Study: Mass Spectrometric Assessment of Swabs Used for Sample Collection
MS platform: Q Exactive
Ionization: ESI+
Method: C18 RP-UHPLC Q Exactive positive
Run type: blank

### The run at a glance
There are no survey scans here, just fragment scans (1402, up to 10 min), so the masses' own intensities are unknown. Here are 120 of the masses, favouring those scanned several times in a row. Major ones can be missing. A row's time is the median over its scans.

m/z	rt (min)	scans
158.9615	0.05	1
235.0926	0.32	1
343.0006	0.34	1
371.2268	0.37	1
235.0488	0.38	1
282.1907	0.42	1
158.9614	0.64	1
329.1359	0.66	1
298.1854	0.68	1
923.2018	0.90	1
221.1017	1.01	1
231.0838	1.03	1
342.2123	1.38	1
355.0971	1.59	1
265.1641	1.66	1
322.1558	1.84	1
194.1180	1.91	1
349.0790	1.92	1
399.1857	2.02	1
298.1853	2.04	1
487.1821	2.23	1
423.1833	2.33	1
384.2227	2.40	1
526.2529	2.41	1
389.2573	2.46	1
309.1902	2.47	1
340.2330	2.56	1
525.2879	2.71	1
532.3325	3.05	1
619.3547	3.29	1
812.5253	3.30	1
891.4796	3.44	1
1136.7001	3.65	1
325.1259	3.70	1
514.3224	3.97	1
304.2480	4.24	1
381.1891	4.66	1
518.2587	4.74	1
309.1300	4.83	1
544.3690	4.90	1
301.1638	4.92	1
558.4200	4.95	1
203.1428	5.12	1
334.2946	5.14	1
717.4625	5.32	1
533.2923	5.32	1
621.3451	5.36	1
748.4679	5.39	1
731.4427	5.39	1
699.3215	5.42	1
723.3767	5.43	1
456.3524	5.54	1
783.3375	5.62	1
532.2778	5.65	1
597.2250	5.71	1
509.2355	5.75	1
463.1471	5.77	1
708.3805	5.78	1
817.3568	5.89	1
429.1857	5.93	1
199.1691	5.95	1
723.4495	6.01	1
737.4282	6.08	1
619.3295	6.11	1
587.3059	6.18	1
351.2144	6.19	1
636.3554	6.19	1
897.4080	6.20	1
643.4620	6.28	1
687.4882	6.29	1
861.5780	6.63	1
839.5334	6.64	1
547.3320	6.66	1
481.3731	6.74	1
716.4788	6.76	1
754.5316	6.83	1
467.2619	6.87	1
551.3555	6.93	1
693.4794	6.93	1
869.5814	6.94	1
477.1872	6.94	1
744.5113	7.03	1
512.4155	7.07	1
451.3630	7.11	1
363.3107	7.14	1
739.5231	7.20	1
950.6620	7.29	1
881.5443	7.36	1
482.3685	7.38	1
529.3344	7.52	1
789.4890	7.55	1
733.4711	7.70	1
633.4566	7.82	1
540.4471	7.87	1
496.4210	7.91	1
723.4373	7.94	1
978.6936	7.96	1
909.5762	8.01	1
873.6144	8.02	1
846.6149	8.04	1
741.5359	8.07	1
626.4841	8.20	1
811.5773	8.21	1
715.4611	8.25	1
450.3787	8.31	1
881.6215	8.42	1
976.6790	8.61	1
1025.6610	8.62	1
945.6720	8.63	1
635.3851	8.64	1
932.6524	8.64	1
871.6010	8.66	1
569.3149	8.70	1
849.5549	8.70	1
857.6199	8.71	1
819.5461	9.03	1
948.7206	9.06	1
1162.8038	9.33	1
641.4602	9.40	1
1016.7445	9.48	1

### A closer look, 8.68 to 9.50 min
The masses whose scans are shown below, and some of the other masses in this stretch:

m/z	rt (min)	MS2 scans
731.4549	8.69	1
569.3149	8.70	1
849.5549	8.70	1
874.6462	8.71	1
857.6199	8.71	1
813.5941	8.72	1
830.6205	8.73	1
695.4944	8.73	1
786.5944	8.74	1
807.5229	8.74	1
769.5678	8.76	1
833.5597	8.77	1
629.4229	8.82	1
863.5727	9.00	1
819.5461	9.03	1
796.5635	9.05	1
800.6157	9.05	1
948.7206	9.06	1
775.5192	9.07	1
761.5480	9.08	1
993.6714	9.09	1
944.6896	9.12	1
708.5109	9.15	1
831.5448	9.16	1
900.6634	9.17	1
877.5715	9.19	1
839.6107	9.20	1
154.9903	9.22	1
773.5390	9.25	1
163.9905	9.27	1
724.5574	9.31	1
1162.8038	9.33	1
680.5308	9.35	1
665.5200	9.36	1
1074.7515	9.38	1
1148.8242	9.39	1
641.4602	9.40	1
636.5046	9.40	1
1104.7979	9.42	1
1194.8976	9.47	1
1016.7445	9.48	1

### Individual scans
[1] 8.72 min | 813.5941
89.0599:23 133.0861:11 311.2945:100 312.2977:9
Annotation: [M+H]+ of C42H84O14; a weak lead is CCCCCCCCCCCCCCCCCC(=O)OCCOCCOCCOCCOCCOCCOCCOCCOCCOCCOCCOCCO or something close to it.
Peak formulas, by exact mass: 89.0599: C4H9O2+; 311.2945: C20H39O2+

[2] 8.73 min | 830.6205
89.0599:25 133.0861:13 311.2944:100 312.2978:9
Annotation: Elutes with scan 1, and together they fit one molecule, C42H84O14, as [M+H]+ there and [M+NH4]+ here. [M+NH4]+ of C42H84O14; probably CCCCCCCCCCCCCCCCCC(=O)OCCOCCOCCOCCOCCOCCOCCOCCOCCOCCOCCOCCO or a near isomer. Class: Fatty Acyls.
Peak formulas, by exact mass: 89.0599: C4H9O2+; 311.2944: C20H39O2+

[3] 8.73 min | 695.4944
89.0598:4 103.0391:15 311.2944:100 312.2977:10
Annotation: [M+H]+ of C36H70O12; probably CCCCCCCCCCCCCCCCCC(=O)OCCOCCOCCOCCOCCOCCOCCOCCOCC(=O)O or a near isomer. Class: Carboxylic acids and derivatives.
Peak formulas, by exact mass: 89.0598: C4H9O2+; 103.0391: C4H7O3+; 311.2944: C20H39O2+

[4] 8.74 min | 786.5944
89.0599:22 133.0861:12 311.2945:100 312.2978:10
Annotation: [M+NH4]+ of C40H80O13; a weak lead is CCCCCCCCCCCCCCCCCC(=O)OCCOCCOCCOCCOCCOCCOCCOCCOCCOCCOCCO or something close to it.
Peak formulas, by exact mass: 89.0599: C4H9O2+; 311.2945: C20H39O2+

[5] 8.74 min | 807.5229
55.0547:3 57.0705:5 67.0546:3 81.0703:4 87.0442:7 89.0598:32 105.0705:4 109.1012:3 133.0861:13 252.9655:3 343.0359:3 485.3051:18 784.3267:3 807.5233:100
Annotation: Elutes with scan 4, and together they fit one molecule, C40H80O13, as [M+NH4]+ there and [M+K]+ here. [M+K]+ of C40H80O13; a weak lead is CCCCCCCCCCCCCCCCCC(=O)OCCOCCOCCOCCOCCOCCOCCOCCOCCOCCOCCO or something close to it. This ion alone may not settle the call.
Peak formulas, by exact mass: 55.0547: C4H7+; 57.0705: C4H9+; 67.0546: C5H7+; 81.0703: C6H9+; 87.0442: C4H7O2+; 89.0598: C4H9O2+; 105.0705: C8H9+; 109.1012: C8H13+; 807.5233: C40H80KO13+ precursor

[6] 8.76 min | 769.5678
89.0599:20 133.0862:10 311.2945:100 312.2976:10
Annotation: Elutes with scan 4, and the two masses fit one molecule, C40H80O13, as [M+NH4]+ there and [M+H]+ here. [M+H]+ of C40H80O13; a weak lead is CCCCCCCCCCCCCCCCCC(=O)OCCOCCOCCOCCOCCOCCOCCOCCOCCOCCOCCO or something close to it.
Peak formulas, by exact mass: 89.0599: C4H9O2+; 311.2945: C20H39O2+

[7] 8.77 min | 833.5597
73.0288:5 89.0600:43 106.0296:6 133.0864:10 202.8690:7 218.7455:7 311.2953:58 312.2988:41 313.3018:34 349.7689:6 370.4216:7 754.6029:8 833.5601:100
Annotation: The ion is C42H82NaO14+. This ion alone may not settle the call.

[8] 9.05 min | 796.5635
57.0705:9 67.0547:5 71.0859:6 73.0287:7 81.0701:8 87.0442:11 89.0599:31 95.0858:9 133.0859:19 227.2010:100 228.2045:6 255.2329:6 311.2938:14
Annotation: Fragments with one fitting formula: 95.0858 C7H11+, 89.0599 C4H9O2+, 87.0442 C4H7O2+, 81.0701 C6H9+, 73.0287 C3H5O2+, 71.0859 C5H11+, 67.0547 C5H7+, 57.0705 C4H9+. Commonly read as 89.0599 (polyethylene glycol unit), though other structures fit.

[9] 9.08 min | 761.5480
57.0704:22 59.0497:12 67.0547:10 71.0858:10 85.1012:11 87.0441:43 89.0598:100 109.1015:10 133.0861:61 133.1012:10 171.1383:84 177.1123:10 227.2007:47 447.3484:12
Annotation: Fragments with one fitting formula: 171.1383 C10H19O2+, 109.1015 C8H13+, 89.0598 C4H9O2+, 87.0441 C4H7O2+, 85.1012 C6H13+, 71.0858 C5H11+, 67.0547 C5H7+, 59.0497 C3H7O+, 57.0704 C4H9+. Commonly read as 89.0598 (polyethylene glycol unit), though other structures fit.

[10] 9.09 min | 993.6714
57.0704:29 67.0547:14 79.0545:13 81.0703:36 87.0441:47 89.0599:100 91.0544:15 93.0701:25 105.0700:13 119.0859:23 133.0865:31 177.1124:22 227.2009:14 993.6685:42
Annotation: Likely formula C50H98O17 ([M+Na]+, ion C50H98NaO17+). This ion alone may not settle the call.
Peak formulas, by exact mass: 57.0704: C4H9+; 67.0547: C5H7+; 79.0545: C6H7+; 81.0703: C6H9+; 87.0441: C4H7O2+; 89.0599: C4H9O2+; 91.0544: C7H7+; 93.0701: C7H9+; 105.0700: C8H9+; 119.0859: C9H11+; 227.2009: C14H27O2+; 993.6685: C50H98NaO17+ precursor

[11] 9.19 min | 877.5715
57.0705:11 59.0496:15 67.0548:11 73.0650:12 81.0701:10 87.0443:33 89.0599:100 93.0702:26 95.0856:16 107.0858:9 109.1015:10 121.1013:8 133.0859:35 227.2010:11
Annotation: Fragments with one fitting formula: 121.1013 C9H13+, 109.1015 C8H13+, 107.0858 C8H11+, 95.0856 C7H11+, 93.0702 C7H9+, 89.0599 C4H9O2+, 87.0443 C4H7O2+, 81.0701 C6H9+, 73.0650 C4H9O+, 67.0548 C5H7+, 59.0496 C3H7O+, 57.0705 C4H9+. Commonly read as 89.0599 (polyethylene glycol unit), though other structures fit.

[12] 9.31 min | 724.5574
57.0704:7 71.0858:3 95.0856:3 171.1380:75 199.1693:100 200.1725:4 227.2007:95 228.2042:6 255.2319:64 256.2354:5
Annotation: Likely formula C38H74O11 ([M+NH4]+, ion C38H78NO11+). Class: Glycerolipids.
Peak formulas, by exact mass: 57.0704: C4H9+; 171.1380: C10H19O2+; 199.1693: C12H23O2+; 227.2007: C14H27O2+; 255.2319: C16H31O2+
Ranked candidates for C38H74O11 [M+NH4]+: CCCCCCCCCCCC(=O)OCCOCCOCCOCCOCCOCCOCCOCCOC(=O)CCCCCCCCC (48%); CCCCCCCCCCCCCC(=O)OCCOCCOCCOCCOCCOCCOCCOCCOC(=O)CCCCCCC (in silico) (6%); other (46%)

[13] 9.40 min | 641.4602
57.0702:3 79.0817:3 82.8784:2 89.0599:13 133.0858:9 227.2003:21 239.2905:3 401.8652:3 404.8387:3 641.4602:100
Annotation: Likely formula C34H66O9 ([M+Na]+, ion C34H66NaO9+). This ion alone may not settle the call.
Peak formulas, by exact mass: 57.0702: C4H9+; 227.2003: C14H27O2+; 641.4602: C34H66NaO9+ precursor

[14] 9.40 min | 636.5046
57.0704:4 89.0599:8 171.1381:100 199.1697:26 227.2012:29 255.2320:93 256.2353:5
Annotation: Appears at about the same time as scan 13, and the two masses fit one molecule, C34H66O9, as [M+Na]+ there and [M+NH4]+ here. The ion is then C34H70NO9+.
Peak formulas, by exact mass: 171.1381: C10H19O2+; 199.1697: C12H23O2+; 227.2012: C14H27O2+; 255.2320: C16H31O2+
Ranked candidates for C34H66O9 [M+NH4]+: CCCCCCCCCCCCCC(=O)OCCOCCOCCOCCOCCOCCOC(=O)CCCCCCC (in silico) (20%); CCCCCCCCCCCC(=O)OCCOCCOCCOCCOCCOCCOC(=O)CCCCCCCCC (3%); other (77%)

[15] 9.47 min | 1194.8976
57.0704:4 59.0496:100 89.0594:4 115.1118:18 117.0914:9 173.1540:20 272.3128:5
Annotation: Fragments with one fitting formula: 173.1540 C10H21O2+, 117.0914 C6H13O2+, 115.1118 C7H15O+, 59.0496 C3H7O+.

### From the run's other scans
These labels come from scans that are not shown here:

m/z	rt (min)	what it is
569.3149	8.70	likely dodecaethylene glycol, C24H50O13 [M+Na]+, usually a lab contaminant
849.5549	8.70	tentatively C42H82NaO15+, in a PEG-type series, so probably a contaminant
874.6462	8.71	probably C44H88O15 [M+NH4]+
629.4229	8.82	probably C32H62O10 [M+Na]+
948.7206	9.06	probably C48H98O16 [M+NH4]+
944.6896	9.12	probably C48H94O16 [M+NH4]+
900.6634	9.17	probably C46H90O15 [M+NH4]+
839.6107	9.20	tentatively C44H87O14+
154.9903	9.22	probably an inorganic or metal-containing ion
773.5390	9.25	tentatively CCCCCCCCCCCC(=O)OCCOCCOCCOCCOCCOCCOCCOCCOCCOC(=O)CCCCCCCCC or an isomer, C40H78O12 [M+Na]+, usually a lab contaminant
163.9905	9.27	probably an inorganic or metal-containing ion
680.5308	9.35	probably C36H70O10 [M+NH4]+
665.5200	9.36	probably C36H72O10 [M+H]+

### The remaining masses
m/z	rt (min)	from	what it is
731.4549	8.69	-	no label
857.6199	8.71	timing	probably [M+H]+ of the molecule that gives 874.6462 (C44H88O15)
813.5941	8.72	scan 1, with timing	probably [M+H]+ of the molecule that gives 830.6205 (C42H84O14), usually a lab contaminant
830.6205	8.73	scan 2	likely CCCCCCCCCCCCCCCCCC(=O)OCCOCCOCCOCCOCCOCCOCCOCCOCCOCCOCCOCCO or an isomer, C42H84O14 [M+NH4]+, usually a lab contaminant
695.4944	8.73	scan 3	likely CCCCCCCCCCCCCCCCCC(=O)OCCOCCOCCOCCOCCOCCOCCOCCOCC(=O)O or an isomer, C36H70O12 [M+H]+, usually a lab contaminant
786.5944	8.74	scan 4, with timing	probably [M+NH4]+ of the molecule that gives 769.5678 (C40H80O13), usually a lab contaminant
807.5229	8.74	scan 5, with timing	probably [M+K]+ of the molecule that gives 769.5678 (C40H80O13), usually a lab contaminant
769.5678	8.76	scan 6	tentatively CCCCCCCCCCCCCCCCCC(=O)OCCOCCOCCOCCOCCOCCOCCOCCOCCOCCOCCO or an isomer, C40H80O13 [M+H]+, usually a lab contaminant
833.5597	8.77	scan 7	probably C42H82NaO14+
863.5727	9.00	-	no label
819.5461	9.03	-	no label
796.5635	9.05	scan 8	no label
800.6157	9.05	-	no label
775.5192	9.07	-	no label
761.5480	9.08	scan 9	no label
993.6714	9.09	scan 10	probably C50H98O17 [M+Na]+
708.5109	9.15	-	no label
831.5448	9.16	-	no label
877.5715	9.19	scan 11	no label
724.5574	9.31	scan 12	probably C38H74O11 [M+NH4]+
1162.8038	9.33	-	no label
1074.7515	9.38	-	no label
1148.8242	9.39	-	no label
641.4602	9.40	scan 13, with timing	probably [M+Na]+ of the molecule that gives 636.5046 (C34H66O9)
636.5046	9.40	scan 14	probably C34H66O9 [M+NH4]+
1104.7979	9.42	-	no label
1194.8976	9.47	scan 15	no label
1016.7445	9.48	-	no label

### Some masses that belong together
- At 8.71 min, 2 masses probably come from one molecule, C44H88O15: 874.6462 [M+NH4]+ and 857.6199 [M+H]+.
- At 8.73 min, 2 masses probably come from one molecule, likely CCCCCCCCCCCCCCCCCC(=O)OCCOCCOCCOCCOCCOCCOCCOCCOCCOCCOCCOCCO or an isomer (C42H84O14), usually a lab contaminant: 830.6205 [M+NH4]+ and 813.5941 [M+H]+.
- At 8.76 min, 3 masses probably come from one molecule, tentatively CCCCCCCCCCCCCCCCCC(=O)OCCOCCOCCOCCOCCOCCOCCOCCOCCOCCOCCO or an isomer (C40H80O13), usually a lab contaminant: 769.5678 [M+H]+, 786.5944 [M+NH4]+ and 807.5229 [M+K]+.
- At 9.40 min, 2 masses probably come from one molecule, C34H66O9: 636.5046 [M+NH4]+ and 641.4602 [M+Na]+.